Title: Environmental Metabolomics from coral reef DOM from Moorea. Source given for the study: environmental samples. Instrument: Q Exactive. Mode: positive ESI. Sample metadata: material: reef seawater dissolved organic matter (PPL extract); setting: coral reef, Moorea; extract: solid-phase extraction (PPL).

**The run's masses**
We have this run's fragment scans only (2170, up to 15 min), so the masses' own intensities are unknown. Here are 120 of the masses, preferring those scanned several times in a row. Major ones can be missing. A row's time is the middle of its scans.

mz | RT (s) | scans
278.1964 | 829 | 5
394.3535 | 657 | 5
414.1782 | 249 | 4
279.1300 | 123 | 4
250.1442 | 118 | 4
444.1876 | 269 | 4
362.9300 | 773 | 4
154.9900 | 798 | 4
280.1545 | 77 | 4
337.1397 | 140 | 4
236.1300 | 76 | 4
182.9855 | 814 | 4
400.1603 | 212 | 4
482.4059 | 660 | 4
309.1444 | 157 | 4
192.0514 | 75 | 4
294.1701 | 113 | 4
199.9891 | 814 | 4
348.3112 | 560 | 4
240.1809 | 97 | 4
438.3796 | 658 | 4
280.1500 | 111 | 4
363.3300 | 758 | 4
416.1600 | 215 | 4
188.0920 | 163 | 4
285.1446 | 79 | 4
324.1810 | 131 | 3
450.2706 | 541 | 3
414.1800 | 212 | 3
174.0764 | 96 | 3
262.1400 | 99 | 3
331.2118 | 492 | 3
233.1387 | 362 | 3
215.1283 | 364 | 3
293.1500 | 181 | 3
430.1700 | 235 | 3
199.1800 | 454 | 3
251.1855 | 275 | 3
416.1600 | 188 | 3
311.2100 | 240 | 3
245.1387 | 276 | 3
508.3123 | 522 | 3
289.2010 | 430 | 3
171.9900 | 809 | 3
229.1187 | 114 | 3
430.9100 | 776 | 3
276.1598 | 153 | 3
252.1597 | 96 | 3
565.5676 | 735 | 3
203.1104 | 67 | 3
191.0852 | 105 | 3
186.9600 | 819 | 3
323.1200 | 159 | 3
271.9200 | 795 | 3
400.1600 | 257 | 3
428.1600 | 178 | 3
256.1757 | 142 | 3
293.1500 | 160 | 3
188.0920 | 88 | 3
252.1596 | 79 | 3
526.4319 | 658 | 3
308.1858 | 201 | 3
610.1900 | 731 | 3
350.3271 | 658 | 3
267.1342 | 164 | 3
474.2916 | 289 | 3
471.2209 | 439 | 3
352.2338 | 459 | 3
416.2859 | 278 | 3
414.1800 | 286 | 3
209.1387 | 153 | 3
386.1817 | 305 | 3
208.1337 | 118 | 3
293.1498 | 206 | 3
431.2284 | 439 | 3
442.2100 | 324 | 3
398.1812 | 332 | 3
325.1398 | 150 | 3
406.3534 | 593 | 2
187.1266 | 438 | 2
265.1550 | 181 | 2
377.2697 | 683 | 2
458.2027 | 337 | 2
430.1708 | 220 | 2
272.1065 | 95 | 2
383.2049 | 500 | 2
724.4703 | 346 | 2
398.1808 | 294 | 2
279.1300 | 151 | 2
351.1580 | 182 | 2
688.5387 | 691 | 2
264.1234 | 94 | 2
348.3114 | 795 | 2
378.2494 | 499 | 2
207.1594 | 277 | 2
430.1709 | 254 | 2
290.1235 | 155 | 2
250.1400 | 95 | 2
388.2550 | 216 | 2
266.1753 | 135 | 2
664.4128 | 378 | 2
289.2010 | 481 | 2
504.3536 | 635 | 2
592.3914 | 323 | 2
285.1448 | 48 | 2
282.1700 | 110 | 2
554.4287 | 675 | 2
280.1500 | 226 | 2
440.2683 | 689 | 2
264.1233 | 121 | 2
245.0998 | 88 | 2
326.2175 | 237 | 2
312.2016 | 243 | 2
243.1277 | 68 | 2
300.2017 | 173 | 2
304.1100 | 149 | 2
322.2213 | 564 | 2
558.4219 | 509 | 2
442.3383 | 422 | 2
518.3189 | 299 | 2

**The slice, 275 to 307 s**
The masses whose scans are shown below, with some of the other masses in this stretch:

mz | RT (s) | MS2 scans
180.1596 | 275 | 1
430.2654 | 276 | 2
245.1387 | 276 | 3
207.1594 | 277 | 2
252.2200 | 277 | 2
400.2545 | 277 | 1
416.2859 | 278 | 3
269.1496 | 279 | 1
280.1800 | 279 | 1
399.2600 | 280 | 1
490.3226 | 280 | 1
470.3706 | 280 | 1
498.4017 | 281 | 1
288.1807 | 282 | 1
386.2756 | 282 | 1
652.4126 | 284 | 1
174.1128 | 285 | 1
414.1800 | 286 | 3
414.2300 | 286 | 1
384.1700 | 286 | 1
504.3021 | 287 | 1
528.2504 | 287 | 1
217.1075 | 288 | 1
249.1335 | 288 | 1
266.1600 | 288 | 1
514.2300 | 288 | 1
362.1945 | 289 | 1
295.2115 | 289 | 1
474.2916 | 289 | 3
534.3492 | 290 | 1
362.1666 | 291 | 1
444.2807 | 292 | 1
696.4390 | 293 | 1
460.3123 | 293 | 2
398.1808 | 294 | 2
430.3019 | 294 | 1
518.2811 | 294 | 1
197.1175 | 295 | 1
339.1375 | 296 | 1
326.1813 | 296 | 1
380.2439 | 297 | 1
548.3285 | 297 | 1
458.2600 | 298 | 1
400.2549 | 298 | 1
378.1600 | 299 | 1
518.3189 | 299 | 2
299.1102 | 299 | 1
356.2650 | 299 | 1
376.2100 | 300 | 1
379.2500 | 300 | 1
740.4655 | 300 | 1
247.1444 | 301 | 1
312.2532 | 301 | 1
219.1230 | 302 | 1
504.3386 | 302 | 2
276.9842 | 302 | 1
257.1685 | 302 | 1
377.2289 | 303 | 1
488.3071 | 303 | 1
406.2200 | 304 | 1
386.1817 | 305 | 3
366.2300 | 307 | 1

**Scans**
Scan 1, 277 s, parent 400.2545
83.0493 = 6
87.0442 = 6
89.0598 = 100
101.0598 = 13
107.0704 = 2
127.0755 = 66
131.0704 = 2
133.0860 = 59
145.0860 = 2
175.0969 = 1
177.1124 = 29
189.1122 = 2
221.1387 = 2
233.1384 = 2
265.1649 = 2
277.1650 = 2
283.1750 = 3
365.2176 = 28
Likely formula C17H34O9 ([M+NH4]+, ion C17H38NO9+).
Assigned peaks: 83.0493 C5H7O+; 87.0442 C4H7O2+; 89.0598 C4H9O2+; 101.0598 C5H9O2+; 127.0755 C7H11O2+; 133.0860 C6H13O3+; 177.1124 C8H17O4+; 365.2176 C17H33O8+ loss of H2O + NH3

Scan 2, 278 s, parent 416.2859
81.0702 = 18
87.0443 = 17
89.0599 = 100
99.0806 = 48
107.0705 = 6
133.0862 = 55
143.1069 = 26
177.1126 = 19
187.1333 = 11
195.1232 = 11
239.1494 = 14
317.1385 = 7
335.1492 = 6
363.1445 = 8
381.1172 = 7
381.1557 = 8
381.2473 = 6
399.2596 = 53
Likely formula C18H38O9 ([M+NH4]+, ion C18H42NO9+).
Assigned peaks: 81.0702 C6H9+; 87.0443 C4H7O2+; 89.0599 C4H9O2+; 99.0806 C6H11O+; 107.0705 C4H11O3+; 133.0862 C6H13O3+; 143.1069 C8H15O2+; 177.1126 C8H17O4+; 187.1333 C10H19O3+; 195.1232 C8H19O5+; 239.1494 C10H23O6+; 399.2596 C18H39O9+ loss of NH3

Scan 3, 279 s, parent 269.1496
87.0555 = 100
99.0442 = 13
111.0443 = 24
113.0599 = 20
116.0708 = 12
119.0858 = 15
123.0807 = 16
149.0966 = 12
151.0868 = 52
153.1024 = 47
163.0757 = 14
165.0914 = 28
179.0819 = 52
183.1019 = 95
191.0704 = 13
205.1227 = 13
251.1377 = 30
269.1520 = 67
Formula candidates: C13H21N2O4+ 0.90. Top candidate: [M+H]+ of C13H20N2O4. Under C13H21N2O4+: peaks explained: 191.0704 C11H11O3+, 183.1019 C10H15O3+, 179.0819 C9H11N2O2+, 165.0914 C10H13O2+, 163.0757 C10H11O2+, 153.1024 C8H13N2O+, 151.0868 C8H11N2O+, 149.0966 C10H13O+, 123.0807 C8H11O+, 119.0858 C9H11+, 116.0708 C5H10NO2+, 113.0599 C6H9O2+, 111.0443 C6H7O2+, 99.0442 C5H7O2+, 87.0555 C3H7N2O+. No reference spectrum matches.

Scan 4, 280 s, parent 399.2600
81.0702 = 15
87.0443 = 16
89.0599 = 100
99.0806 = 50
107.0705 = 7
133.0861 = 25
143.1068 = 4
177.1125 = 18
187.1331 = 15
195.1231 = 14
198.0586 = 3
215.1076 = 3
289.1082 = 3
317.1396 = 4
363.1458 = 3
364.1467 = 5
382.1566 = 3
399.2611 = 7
Comes out with scan 2, and the two masses fit one molecule, C18H38O9, as [M+NH4]+ there and [M+H]+ here. The ion is then C18H39O9+.
Assigned peaks: 81.0702 C6H9+; 87.0443 C4H7O2+; 89.0599 C4H9O2+; 99.0806 C6H11O+; 107.0705 C4H11O3+; 133.0861 C6H13O3+; 177.1125 C8H17O4+; 187.1331 C10H19O3+; 195.1231 C8H19O5+; 399.2611 C18H39O9+ (precursor)

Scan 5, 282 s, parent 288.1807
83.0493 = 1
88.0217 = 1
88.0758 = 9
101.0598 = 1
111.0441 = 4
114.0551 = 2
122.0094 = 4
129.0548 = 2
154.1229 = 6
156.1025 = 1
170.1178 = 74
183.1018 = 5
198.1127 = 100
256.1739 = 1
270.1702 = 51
Likely formula C14H25NO5 ([M+H]+, ion C14H26NO5+). Class: Fatty Acyls.
Assigned peaks: 88.0758 C4H10NO+; 122.0094 C2H4NO5+; 154.1229 C9H16NO+; 170.1178 C9H16NO2+; 183.1018 C10H15O3+; 198.1127 C10H16NO3+ loss of C4H10O2; 270.1702 C14H24NO4+ loss of H2O

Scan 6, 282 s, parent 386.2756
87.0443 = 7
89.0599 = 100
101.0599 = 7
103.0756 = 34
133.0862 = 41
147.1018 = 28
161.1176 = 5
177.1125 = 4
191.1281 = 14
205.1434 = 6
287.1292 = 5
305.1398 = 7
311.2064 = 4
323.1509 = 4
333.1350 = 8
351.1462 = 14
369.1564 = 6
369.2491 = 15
Likely formula C17H36O8 ([M+NH4]+, ion C17H40NO8+). Class: Organooxygen compounds.
Assigned peaks: 87.0443 C4H7O2+; 89.0599 C4H9O2+; 101.0599 C5H9O2+; 103.0756 C5H11O2+; 133.0862 C6H13O3+; 147.1018 C7H15O3+; 161.1176 C8H17O3+; 191.1281 C9H19O4+; 205.1434 C10H21O4+; 369.2491 C17H37O8+ loss of NH3

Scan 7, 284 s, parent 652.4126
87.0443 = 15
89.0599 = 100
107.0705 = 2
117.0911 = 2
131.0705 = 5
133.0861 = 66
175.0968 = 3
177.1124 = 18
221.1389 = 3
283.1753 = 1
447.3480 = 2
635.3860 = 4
Tentative: HO-PEG14-OH (C28H58O15, [M+NH4]+), OCCOCCOCCOCCOCCOCCOCCOCCOCCOCCOCCOCCOCCOCCO, or a close isomer.
Assigned peaks: 87.0443 C4H7O2+; 89.0599 C4H9O2+; 117.0911 C6H13O2+; 131.0705 C6H11O3+; 133.0861 C6H13O3+; 175.0968 C8H15O4+; 177.1124 C8H17O4+; 221.1389 C10H21O5+; 635.3860 C28H59O15+ loss of NH3

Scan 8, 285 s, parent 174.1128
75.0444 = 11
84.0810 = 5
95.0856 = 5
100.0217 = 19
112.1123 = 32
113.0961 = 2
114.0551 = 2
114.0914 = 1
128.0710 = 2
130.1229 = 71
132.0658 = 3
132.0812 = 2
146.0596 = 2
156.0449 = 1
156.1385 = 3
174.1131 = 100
Composition C8H16NO3+; not identified further. May be an in-source fragment.
Assigned peaks: 75.0444 C3H7O2+ loss of C5H9NO; 84.0810 C5H10N+ loss of C3H6O3; 95.0856 C7H11+ loss of CH5NO3; 112.1123 C7H14N+ loss of CH2O3; 130.1229 C7H16NO+ loss of CO2; 174.1131 C8H16NO3+ (precursor)

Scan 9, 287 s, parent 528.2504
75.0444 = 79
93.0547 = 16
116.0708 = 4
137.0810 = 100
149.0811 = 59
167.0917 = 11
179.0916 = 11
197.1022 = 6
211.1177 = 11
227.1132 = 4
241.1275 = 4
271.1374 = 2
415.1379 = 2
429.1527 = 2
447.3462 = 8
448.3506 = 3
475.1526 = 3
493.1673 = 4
By mass alone: 167.0917 C6H15O5+, 149.0811 C6H13O4+, 137.0810 C5H13O4+, 93.0547 C3H9O3+, 75.0444 C3H7O2+. No confident formula. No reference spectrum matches.

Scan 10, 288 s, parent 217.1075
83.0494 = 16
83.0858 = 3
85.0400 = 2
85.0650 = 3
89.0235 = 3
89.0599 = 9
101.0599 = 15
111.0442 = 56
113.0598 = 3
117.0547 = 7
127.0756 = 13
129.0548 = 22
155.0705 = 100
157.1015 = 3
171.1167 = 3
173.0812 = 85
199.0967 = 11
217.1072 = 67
Composition C10H17O5+; not identified further. May be an in-source fragment.
Assigned peaks: 83.0494 C5H7O+; 89.0599 C4H9O2+; 101.0599 C5H9O2+; 111.0442 C6H7O2+; 117.0547 C5H9O3+; 127.0756 C7H11O2+ loss of C3H6O3; 129.0548 C6H9O3+ loss of C4H8O2; 155.0705 C8H11O3+ loss of C2H6O2; 173.0812 C8H13O4+ loss of C2H4O; 199.0967 C10H15O4+ loss of H2O; 217.1072 C10H17O5+ (precursor)

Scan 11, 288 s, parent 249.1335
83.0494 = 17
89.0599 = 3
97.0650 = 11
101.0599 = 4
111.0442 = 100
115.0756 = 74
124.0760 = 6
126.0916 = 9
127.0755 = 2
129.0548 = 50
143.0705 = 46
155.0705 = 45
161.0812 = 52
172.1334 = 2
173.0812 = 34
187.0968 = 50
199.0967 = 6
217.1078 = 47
Likely formula C11H20O6 ([M+H]+, ion C11H21O6+).
Candidates for C11H20O6 [M+H]+, with the chance of each: 6-O-[2-(2-hydroxyethoxy)ethyl] 1-O-methyl hexanedioate, COC(=O)CCCCC(=O)OCCOCCO (in silico), p=0.13; O=C(O)CCCCCC(=O)OCCOCCO (in silico), p=0.04; something else, p=0.83
Assigned peaks: 83.0494 C5H7O+; 97.0650 C6H9O+; 101.0599 C5H9O2+; 111.0442 C6H7O2+; 115.0756 C6H11O2+; 129.0548 C6H9O3+; 143.0705 C7H11O3+; 155.0705 C8H11O3+; 161.0812 C7H13O4+ loss of C4H8O2; 173.0812 C8H13O4+ loss of C3H8O2; 187.0968 C9H15O4+ loss of C2H6O2; 199.0967 C10H15O4+; 217.1078 C10H17O5+ loss of CH4O

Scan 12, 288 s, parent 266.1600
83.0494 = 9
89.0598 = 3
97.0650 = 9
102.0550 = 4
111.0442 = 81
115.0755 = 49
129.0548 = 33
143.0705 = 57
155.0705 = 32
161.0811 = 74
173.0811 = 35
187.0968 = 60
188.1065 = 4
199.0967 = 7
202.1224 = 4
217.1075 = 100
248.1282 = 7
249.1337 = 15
Comes out with scan 11, and the two masses fit one molecule, C11H20O6, as [M+H]+ there and [M+NH4]+ here. The ion is then C11H24NO6+.
Candidates for C11H20O6 [M+NH4]+, with the chance of each: 6-O-[2-(2-hydroxyethoxy)ethyl] 1-O-methyl hexanedioate, COC(=O)CCCCC(=O)OCCOCCO (in silico), p=0.15; O=C(O)CCCCCC(=O)OCCOCCO (in silico), p=0.03; something else, p=0.82
Assigned peaks: 83.0494 C5H7O+; 97.0650 C6H9O+; 111.0442 C6H7O2+; 115.0755 C6H11O2+; 129.0548 C6H9O3+; 143.0705 C7H11O3+; 155.0705 C8H11O3+; 161.0811 C7H13O4+; 173.0811 C8H13O4+; 187.0968 C9H15O4+; 199.0967 C10H15O4+; 217.1075 C10H17O5+; 249.1337 C11H21O6+ loss of NH3

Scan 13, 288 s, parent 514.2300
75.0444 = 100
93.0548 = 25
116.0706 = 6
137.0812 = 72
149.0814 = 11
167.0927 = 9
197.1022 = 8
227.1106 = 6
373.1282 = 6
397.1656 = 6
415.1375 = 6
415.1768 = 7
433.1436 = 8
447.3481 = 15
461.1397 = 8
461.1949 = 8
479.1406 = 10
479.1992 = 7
By mass alone: 167.0927 C7H11N4O+, 149.0814 C6H13O4+, 137.0812 C5H13O4+, 116.0706 C5H10NO2+, 93.0548 C3H9O3+, 75.0444 C3H7O2+. No confident formula. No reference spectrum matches.

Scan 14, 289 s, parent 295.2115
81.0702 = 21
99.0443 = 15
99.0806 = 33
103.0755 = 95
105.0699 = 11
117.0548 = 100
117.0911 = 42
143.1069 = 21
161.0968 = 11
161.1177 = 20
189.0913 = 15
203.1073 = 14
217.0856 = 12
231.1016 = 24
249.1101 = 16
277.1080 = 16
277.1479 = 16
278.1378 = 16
Likely formula C14H30O6 ([M+H]+, ion C14H31O6+).
Assigned peaks: 81.0702 C6H9+; 99.0443 C5H7O2+; 99.0806 C6H11O+; 103.0755 C5H11O2+; 105.0699 C8H9+; 117.0548 C5H9O3+; 117.0911 C6H13O2+; 143.1069 C8H15O2+; 161.0968 C11H13O+; 161.1177 C8H17O3+

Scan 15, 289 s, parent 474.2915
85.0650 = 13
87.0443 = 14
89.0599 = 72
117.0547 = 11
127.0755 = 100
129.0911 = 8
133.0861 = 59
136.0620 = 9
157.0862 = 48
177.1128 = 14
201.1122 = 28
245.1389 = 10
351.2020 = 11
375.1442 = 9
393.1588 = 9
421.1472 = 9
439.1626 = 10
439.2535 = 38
Likely formula C20H40O11 ([M+NH4]+, ion C20H44NO11+).
Assigned peaks: 85.0650 C5H9O+; 87.0443 C4H7O2+; 89.0599 C4H9O2+; 117.0547 C5H9O3+; 127.0755 C7H11O2+; 129.0911 C7H13O2+; 133.0861 C6H13O3+; 157.0862 C8H13O3+; 177.1128 C8H17O4+; 201.1122 C10H17O4+; 245.1389 C12H21O5+; 439.2535 C20H39O10+ loss of H2O + NH3

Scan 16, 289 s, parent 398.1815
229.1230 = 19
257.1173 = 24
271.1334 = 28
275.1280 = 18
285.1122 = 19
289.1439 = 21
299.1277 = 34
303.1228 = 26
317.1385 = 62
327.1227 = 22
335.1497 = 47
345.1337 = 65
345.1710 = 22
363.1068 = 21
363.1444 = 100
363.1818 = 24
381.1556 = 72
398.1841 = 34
Likely formula C19H24O8 ([M+NH4]+, ion C19H28NO8+).
Assigned peaks: 229.1230 C15H17O2+; 257.1173 C16H17O3+; 271.1334 C17H19O3+; 275.1280 C16H19O4+; 285.1122 C17H17O4+; 289.1439 C17H21O4+; 299.1277 C18H19O4+; 303.1228 C17H19O5+; 317.1385 C18H21O5+; 327.1227 C19H19O5+; 335.1497 C18H23O6+ loss of CH5NO2; 345.1337 C19H21O6+ loss of 2 H2O + NH3; 363.1444 C19H23O7+ loss of H2O + NH3; 381.1556 C19H25O8+ loss of NH3; 398.1841 C19H28NO8+ (precursor)

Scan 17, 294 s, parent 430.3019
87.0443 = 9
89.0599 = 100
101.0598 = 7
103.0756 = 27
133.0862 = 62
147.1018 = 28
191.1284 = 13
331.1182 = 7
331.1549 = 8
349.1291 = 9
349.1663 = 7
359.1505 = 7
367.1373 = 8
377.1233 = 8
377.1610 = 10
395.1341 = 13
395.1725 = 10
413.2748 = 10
Likely formula C19H40O9 ([M+NH4]+, ion C19H44NO9+).
Assigned peaks: 87.0443 C4H7O2+; 89.0599 C4H9O2+; 101.0598 C5H9O2+; 103.0756 C5H11O2+; 133.0862 C6H13O3+; 147.1018 C7H15O3+; 191.1284 C9H19O4+; 413.2748 C19H41O9+ loss of NH3

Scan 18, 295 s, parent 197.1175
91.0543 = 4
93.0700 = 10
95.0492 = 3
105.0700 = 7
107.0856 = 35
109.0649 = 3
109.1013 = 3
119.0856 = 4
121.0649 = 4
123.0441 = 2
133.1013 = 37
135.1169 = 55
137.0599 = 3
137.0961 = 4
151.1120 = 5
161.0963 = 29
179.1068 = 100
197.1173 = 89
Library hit: Loliolide; C11H16O3; [M+H]+; CC1(C)CC(O)CC2(C)OC(=O)C=C12.
Assigned peaks: 91.0543 C7H7+; 93.0700 C7H9+; 95.0492 C6H7O+; 105.0700 C8H9+ loss of C3H8O3; 107.0856 C8H11+ loss of C3H6O3; 109.0649 C7H9O+ loss of C4H8O2; 109.1013 C8H13+ loss of C3H4O3; 119.0856 C9H11+ loss of C2H6O3; 121.0649 C8H9O+ loss of C3H8O2; 123.0441 C7H7O2+ loss of C4H10O; 133.1013 C10H13+ loss of CH2O2 + H2O; 135.1169 C10H15+ loss of CH2O3; 137.0599 C8H9O2+ loss of C3H8O; 137.0961 C9H13O+ loss of C2H4O2; 151.1120 C10H15O+ loss of CH2O2; 161.0963 C11H13O+ loss of 2 H2O; 179.1068 C11H15O2+ loss of H2O; 197.1173 C11H17O3+ (precursor)

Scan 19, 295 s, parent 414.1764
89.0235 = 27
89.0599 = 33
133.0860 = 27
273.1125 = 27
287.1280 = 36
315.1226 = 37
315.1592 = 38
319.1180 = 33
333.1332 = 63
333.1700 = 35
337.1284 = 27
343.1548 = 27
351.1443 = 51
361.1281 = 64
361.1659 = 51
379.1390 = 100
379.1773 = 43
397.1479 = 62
Likely formula C19H24O9 ([M+NH4]+, ion C19H28NO9+).
Assigned peaks: 89.0235 C3H5O3+; 89.0599 C4H9O2+; 133.0860 C6H13O3+; 273.1125 C16H17O4+; 287.1280 C17H19O4+; 315.1226 C18H19O5+; 319.1180 C17H19O6+; 333.1332 C18H21O6+; 337.1284 C17H21O7+ loss of C2H7NO2; 351.1443 C18H23O7+ loss of CH5NO2; 361.1281 C19H21O7+ loss of 2 H2O + NH3; 379.1390 C19H23O8+ loss of H2O + NH3

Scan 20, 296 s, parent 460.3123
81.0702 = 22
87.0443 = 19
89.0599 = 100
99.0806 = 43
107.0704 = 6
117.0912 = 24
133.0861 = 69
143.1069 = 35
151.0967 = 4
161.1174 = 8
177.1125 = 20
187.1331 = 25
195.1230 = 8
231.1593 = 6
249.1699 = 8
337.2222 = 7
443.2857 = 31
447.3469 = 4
Likely formula C20H42O10 ([M+NH4]+, ion C20H46NO10+). Class: Organooxygen compounds.
Assigned peaks: 81.0702 C6H9+; 87.0443 C4H7O2+; 89.0599 C4H9O2+; 99.0806 C6H11O+; 107.0704 C4H11O3+; 117.0912 C6H13O2+; 133.0861 C6H13O3+; 143.1069 C8H15O2+; 151.0967 C6H15O4+; 161.1174 C8H17O3+; 177.1125 C8H17O4+; 187.1331 C10H19O3+; 195.1230 C8H19O5+; 231.1593 C12H23O4+; 249.1699 C12H25O5+; 443.2857 C20H43O10+ loss of NH3

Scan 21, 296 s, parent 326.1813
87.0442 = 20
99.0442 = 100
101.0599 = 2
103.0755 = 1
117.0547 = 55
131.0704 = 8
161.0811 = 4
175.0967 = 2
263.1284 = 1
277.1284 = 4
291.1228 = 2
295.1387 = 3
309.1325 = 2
Likely formula C13H24O8 ([M+NH4]+, ion C13H28NO8+).
Candidates for C13H24O8 [M+NH4]+, with the chance of each: COC(=O)CCOCCOCCOCCOCCC(=O)O, p=0.26; COC(=O)CCOCCOCCOCCOCC(=O)OC, p=0.16; something else, p=0.58
Assigned peaks: 87.0442 C4H7O2+; 99.0442 C5H7O2+; 117.0547 C5H9O3+; 131.0704 C6H11O3+; 161.0811 C7H13O4+

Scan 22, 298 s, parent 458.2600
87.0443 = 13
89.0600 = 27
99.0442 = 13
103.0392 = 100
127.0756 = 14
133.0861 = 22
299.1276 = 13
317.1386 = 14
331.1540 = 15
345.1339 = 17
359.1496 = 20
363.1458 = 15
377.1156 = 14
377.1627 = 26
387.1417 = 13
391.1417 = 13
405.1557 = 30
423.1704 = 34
Composition C19H40NO11+; not identified further. A better scan would help confirm this. Much of the strong signal is not assigned to this ion.

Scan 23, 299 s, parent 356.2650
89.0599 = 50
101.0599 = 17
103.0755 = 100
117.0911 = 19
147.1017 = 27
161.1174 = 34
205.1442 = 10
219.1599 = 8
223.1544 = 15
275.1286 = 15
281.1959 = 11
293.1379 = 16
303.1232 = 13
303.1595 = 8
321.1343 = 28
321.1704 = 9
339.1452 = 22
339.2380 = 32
Likely formula C16H34O7 ([M+NH4]+, ion C16H38NO7+).
Candidates for C16H34O7 [M+NH4]+, with the chance of each: OCCCOCCCOCCCOCCCOCCOCCO (in silico), p=0.07; CC(O)COC(C)COC(C)COC(C)COCCOCCO, p=0.04; something else, p=0.89
Assigned peaks: 89.0599 C4H9O2+; 101.0599 C5H9O2+; 103.0755 C5H11O2+; 117.0911 C6H13O2+; 147.1017 C7H15O3+; 161.1174 C8H17O3+; 223.1544 C10H23O5+; 281.1959 C13H29O6+ loss of C3H9NO; 339.2380 C16H35O7+ loss of NH3

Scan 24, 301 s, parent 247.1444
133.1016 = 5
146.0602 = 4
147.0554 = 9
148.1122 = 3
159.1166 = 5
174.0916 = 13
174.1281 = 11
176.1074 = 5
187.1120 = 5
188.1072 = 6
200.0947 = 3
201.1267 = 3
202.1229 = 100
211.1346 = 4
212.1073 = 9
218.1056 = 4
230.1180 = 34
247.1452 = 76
Composition C14H19N2O2+; not identified further.
Assigned peaks: 133.1016 C10H13+; 147.0554 C8H7N2O+; 159.1166 C12H15+ loss of C2H4N2O2; 174.0916 C11H12NO+ loss of C3H7NO; 174.1281 C12H16N+ loss of C2H3NO2; 176.1074 C11H14NO+ loss of C3H5NO; 187.1120 C13H15O+ loss of CH4N2O; 188.1072 C12H14NO+ loss of C2H5NO; 202.1229 C13H16NO+ loss of CH3NO; 212.1073 C14H14NO+ loss of H2O + NH3; 230.1180 C14H16NO2+ loss of NH3; 247.1452 C14H19N2O2+ (precursor)

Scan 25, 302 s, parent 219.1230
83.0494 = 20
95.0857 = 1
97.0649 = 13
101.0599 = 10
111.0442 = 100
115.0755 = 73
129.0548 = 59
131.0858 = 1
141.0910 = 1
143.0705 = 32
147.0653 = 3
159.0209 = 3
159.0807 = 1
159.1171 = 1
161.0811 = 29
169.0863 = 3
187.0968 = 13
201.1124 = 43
Likely formula C10H18O5 ([M+H]+, ion C10H19O5+).
Candidates for C10H18O5 [M+H]+, with the chance of each: 6-O-(3-hydroxypropyl) 1-O-methyl hexanedioate, COC(=O)CCCCC(=O)OCCCO, p=0.13; 7-(3-hydroxypropoxy)-7-oxoheptanoic acid, O=C(O)CCCCCC(=O)OCCCO (in silico), p=0.10; 7-(2-methoxyethoxy)-7-oxoheptanoic acid, COCCOC(=O)CCCCCC(=O)O, p=0.04; something else, p=0.73
Assigned peaks: 83.0494 C5H7O+; 97.0649 C6H9O+; 101.0599 C5H9O2+; 111.0442 C6H7O2+; 115.0755 C6H11O2+; 129.0548 C6H9O3+ loss of C4H10O2; 143.0705 C7H11O3+ loss of C3H8O2; 161.0811 C7H13O4+ loss of C3H6O; 187.0968 C9H15O4+ loss of CH4O; 201.1124 C10H17O4+ loss of H2O

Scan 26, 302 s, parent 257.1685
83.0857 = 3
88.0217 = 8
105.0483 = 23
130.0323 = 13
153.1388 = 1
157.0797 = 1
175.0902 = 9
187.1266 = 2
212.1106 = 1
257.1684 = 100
Formula only (level 4): C13H24N2OS, [M+H]+.
Assigned peaks: 83.0857 C6H11+; 88.0217 C3H6NS+; 105.0483 C3H9N2S+; 130.0323 C5H8NOS+; 153.1388 C9H17N2+; 157.0797 C7H13N2S+; 175.0902 C7H15N2OS+ loss of C6H10; 187.1266 C9H19N2S+ loss of C4H6O; 212.1106 C11H18NOS+ loss of C2H7N; 257.1684 C13H25N2OS+ (precursor)

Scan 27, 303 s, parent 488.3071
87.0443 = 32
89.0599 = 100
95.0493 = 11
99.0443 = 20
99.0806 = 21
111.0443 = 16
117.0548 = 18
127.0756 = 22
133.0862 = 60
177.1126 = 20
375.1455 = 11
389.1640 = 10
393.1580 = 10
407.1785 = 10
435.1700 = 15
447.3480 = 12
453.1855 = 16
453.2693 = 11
Likely formula C21H42O11 ([M+NH4]+, ion C21H46NO11+).
Assigned peaks: 87.0443 C4H7O2+; 89.0599 C4H9O2+; 95.0493 C6H7O+; 99.0443 C5H7O2+; 99.0806 C6H11O+; 111.0443 C6H7O2+; 117.0548 C5H9O3+; 127.0756 C7H11O2+; 133.0862 C6H13O3+; 177.1126 C8H17O4+; 453.2693 C21H41O10+ loss of H2O + NH3

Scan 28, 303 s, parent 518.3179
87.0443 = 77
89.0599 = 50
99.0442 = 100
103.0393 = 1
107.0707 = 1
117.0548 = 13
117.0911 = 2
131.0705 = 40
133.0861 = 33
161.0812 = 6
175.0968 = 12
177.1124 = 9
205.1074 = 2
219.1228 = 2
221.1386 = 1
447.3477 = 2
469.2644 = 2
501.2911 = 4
Likely formula C22H44O12 ([M+NH4]+, ion C22H48NO12+).
Candidates for C22H44O12 [M+NH4]+, with the chance of each: COC(=O)CCOCCOCCOCCOCCOCCOCCOCCOCCOCCO, p=0.47; COCCOCCOCCOCCOCCOCCOCCOCCOCCOCCC(=O)O, p=0.04; something else, p=0.49
Assigned peaks: 87.0443 C4H7O2+; 89.0599 C4H9O2+; 99.0442 C5H7O2+; 117.0548 C5H9O3+; 131.0705 C6H11O3+; 133.0861 C6H13O3+; 161.0812 C7H13O4+; 175.0968 C8H15O4+; 177.1124 C8H17O4+; 501.2911 C22H45O12+ loss of NH3

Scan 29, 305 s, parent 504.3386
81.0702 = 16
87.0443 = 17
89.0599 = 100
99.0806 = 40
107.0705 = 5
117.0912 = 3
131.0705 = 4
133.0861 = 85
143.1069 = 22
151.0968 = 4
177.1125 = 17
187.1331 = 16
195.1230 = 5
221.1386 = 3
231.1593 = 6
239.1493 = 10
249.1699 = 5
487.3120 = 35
Likely formula C22H46O11 ([M+NH4]+, ion C22H50NO11+). Class: Organooxygen compounds.
Assigned peaks: 81.0702 C6H9+; 87.0443 C4H7O2+; 89.0599 C4H9O2+; 99.0806 C6H11O+; 107.0705 C4H11O3+; 131.0705 C6H11O3+; 133.0861 C6H13O3+; 143.1069 C8H15O2+; 151.0968 C6H15O4+; 177.1125 C8H17O4+; 187.1331 C10H19O3+; 195.1230 C8H19O5+; 231.1593 C12H23O4+; 239.1493 C10H23O6+; 249.1699 C12H25O5+; 487.3120 C22H47O11+ loss of NH3

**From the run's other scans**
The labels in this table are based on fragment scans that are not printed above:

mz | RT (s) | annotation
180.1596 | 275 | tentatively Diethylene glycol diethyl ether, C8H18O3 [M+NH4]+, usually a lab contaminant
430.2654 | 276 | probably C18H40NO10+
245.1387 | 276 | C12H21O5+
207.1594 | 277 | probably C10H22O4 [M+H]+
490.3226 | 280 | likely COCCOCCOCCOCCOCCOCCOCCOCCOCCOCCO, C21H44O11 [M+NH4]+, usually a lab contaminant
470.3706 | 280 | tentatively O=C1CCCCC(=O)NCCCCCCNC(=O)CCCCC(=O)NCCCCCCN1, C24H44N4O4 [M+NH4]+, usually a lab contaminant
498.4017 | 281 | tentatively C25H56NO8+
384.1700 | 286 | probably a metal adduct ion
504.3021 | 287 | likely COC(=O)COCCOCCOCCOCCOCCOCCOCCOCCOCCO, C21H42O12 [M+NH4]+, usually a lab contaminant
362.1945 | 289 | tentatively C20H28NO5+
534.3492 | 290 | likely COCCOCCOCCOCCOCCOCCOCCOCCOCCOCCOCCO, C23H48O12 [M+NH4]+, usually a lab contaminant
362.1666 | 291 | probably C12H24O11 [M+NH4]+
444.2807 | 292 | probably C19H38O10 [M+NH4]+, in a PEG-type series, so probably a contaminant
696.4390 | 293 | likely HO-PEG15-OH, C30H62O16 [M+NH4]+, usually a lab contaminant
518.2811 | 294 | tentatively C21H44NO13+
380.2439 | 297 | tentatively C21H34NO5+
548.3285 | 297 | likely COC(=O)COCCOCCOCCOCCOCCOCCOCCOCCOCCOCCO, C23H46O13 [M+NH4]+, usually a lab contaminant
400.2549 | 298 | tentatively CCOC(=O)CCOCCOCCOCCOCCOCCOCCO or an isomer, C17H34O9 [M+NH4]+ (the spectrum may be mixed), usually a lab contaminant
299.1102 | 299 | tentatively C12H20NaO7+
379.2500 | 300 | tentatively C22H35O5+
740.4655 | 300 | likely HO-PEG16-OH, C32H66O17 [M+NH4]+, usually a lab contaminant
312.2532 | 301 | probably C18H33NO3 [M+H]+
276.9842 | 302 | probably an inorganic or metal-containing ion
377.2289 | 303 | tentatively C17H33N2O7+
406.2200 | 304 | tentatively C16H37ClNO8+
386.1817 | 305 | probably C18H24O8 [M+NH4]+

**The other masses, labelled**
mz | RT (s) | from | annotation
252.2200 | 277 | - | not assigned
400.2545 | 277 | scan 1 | probably C17H34O9 [M+NH4]+, in a PEG-type series, so probably a contaminant
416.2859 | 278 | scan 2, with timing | probably [M+NH4]+ of the molecule that gives 399.2600 (C18H38O9)
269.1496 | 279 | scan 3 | not assigned
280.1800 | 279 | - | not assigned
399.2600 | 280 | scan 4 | probably C18H38O9 [M+H]+
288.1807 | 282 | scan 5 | probably C14H25NO5 [M+H]+
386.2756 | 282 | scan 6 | probably C17H36O8 [M+NH4]+
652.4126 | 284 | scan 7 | tentatively HO-PEG14-OH or an isomer, C28H58O15 [M+NH4]+, usually a lab contaminant
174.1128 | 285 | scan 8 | C8H16NO3+
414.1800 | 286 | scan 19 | probably C19H24O9 [M+NH4]+
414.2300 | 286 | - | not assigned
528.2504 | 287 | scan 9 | not assigned
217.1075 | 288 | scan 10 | C10H17O5+
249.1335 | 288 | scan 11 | probably C11H20O6 [M+H]+
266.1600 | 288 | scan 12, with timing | probably [M+NH4]+ of the molecule that gives 249.1335 (C11H20O6)
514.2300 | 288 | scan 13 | not assigned
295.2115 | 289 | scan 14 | probably C14H30O6 [M+H]+
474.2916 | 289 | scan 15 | probably C20H40O11 [M+NH4]+
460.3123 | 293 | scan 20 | probably C20H42O10 [M+NH4]+, in a PEG-type series, so probably a contaminant
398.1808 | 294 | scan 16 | probably C19H24O8 [M+NH4]+
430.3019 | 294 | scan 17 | probably C19H40O9 [M+NH4]+
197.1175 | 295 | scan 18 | putatively Loliolide, C11H16O3 [M+H]+
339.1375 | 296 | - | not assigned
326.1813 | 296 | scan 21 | probably C13H24O8 [M+NH4]+, in a PEG-type series, so probably a contaminant
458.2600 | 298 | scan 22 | probably C19H40NO11+ (the spectrum may be mixed), in a PEG-type series, so probably a contaminant
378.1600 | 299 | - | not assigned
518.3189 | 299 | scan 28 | probably C22H44O12 [M+NH4]+
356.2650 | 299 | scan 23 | probably C16H34O7 [M+NH4]+
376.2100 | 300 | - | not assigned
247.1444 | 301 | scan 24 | C14H19N2O2+
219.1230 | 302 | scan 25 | probably C10H18O5 [M+H]+
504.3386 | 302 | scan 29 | probably C22H46O11 [M+NH4]+, in a PEG-type series, so probably a contaminant
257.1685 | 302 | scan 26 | probably C13H24N2OS [M+H]+
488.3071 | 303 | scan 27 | probably C21H42O11 [M+NH4]+, in a PEG-type series, so probably a contaminant
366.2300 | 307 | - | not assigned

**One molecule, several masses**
- At 280 s, 2 masses probably come from one molecule, C18H38O9: 399.2600 [M+H]+ and 416.2859 [M+NH4]+.
- At 288 s, 2 masses probably come from one molecule, C11H20O6: 249.1335 [M+H]+ and 266.1600 [M+NH4]+.